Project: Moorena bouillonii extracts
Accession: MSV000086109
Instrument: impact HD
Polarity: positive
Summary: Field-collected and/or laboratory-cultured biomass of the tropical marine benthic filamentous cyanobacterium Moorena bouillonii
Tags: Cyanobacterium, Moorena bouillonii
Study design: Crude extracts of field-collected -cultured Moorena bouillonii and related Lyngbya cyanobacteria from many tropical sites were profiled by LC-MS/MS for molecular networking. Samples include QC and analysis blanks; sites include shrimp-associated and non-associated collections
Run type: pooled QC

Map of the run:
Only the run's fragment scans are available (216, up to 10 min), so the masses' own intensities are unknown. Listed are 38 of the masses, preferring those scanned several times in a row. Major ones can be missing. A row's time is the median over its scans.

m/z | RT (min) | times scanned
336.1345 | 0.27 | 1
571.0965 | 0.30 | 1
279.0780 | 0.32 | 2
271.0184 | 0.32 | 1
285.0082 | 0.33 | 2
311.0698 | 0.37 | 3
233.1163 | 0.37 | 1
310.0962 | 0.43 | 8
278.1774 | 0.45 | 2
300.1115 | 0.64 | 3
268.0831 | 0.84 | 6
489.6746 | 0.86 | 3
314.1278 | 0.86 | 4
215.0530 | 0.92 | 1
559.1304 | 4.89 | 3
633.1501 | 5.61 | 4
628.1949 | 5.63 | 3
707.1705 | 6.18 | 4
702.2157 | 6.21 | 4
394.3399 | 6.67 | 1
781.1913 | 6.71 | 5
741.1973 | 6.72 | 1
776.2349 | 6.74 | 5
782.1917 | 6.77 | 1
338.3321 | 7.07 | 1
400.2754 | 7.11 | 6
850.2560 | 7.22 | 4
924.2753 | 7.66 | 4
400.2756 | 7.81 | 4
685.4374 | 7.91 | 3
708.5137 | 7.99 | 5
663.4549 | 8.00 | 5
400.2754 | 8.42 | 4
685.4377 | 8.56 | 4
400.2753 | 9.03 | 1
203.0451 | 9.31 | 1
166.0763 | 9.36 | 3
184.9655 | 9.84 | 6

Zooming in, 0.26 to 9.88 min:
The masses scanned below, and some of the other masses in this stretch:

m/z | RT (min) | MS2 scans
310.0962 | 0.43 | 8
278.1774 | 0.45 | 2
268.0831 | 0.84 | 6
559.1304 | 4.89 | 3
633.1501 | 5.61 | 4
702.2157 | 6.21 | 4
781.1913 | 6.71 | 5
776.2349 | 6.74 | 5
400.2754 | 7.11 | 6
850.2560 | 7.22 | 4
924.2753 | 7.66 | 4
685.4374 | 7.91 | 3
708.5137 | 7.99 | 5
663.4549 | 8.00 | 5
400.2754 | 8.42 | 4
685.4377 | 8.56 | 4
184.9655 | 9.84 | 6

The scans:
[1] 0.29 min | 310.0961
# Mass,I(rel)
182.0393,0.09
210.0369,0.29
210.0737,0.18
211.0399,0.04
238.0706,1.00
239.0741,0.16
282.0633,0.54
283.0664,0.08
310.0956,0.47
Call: Neutral losses: C2H4 to 282.0633. Tentative formulas, best first: C11H20NO7S+, score 0.52. The first would be C11H19NO7S as [M+H]+. Under C11H20NO7S+: assigned product ions: 282.0633 C9H16NO7S+, 238.0706 C11H12NO5+. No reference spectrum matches.

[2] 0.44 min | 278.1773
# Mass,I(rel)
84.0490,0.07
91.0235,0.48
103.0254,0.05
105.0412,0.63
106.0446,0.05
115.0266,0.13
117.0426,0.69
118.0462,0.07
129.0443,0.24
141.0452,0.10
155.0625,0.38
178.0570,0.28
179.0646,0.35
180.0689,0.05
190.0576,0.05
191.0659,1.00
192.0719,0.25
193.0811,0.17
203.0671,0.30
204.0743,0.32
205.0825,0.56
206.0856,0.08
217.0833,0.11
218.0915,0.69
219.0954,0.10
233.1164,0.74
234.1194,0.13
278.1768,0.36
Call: No confident formula. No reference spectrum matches.

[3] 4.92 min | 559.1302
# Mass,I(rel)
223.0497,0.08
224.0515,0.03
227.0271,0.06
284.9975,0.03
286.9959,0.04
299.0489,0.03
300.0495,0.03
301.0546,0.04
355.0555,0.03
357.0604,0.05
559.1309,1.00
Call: Ion formula probably C26H25ClN6NaO3S+. A better scan would help confirm this.
Ranked candidates for C26H25ClN6O3S [M+Na]+: N#CCCN(C1CCCC1)S(=O)(=O)c1ccc(Nc2ncc3c(n2)-c2ccc(Cl)cc2NC(=O)C3)cc1 (8%); [C-]#[N+]CCN(C1CCCC1)S(=O)(=O)c1ccc(Nc2ncc3c(n2)-c2ccc(Cl)cc2NC(=O)C3)cc1 (3%); not listed (89%)

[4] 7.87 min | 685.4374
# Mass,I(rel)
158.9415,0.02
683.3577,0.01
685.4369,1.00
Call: Ion formula probably C42H63NaO4P+. This ion alone may not settle the call.

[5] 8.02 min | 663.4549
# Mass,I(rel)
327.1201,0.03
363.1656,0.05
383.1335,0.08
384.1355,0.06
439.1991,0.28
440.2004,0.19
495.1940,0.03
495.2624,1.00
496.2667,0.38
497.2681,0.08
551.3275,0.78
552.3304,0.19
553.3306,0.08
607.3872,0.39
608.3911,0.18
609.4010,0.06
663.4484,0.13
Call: Ion formula C42H64O4P+; adduct and structure open. A better scan would help confirm this.

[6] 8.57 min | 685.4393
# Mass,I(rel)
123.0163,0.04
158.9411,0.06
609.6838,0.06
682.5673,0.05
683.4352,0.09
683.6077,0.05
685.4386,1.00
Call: Ion formula probably C42H63NaO4P+. This ion alone may not settle the call.

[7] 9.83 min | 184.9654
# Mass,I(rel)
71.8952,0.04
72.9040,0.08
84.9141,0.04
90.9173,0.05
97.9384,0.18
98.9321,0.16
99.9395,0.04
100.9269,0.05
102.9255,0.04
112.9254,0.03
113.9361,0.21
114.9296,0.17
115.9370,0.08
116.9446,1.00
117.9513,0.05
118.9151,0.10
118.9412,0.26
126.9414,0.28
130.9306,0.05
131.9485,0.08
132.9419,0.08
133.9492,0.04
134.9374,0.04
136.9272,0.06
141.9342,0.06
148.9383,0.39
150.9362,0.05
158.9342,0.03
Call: Likely inorganic or metal-containing ion.

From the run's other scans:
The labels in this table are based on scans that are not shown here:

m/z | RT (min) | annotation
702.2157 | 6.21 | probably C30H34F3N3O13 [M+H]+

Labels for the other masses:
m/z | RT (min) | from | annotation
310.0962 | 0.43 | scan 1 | not assigned
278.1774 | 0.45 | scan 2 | not assigned
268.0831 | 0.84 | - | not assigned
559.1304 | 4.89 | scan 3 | tentatively C26H25ClN6NaO3S+
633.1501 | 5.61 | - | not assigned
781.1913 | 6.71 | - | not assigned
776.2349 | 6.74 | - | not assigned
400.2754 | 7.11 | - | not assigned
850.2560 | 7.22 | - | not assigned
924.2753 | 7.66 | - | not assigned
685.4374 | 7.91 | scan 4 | tentatively C42H63NaO4P+
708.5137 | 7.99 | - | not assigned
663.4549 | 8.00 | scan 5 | probably C42H64O4P+
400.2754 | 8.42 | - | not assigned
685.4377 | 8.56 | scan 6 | tentatively C42H63NaO4P+
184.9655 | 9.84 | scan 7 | probably an inorganic or metal-containing ion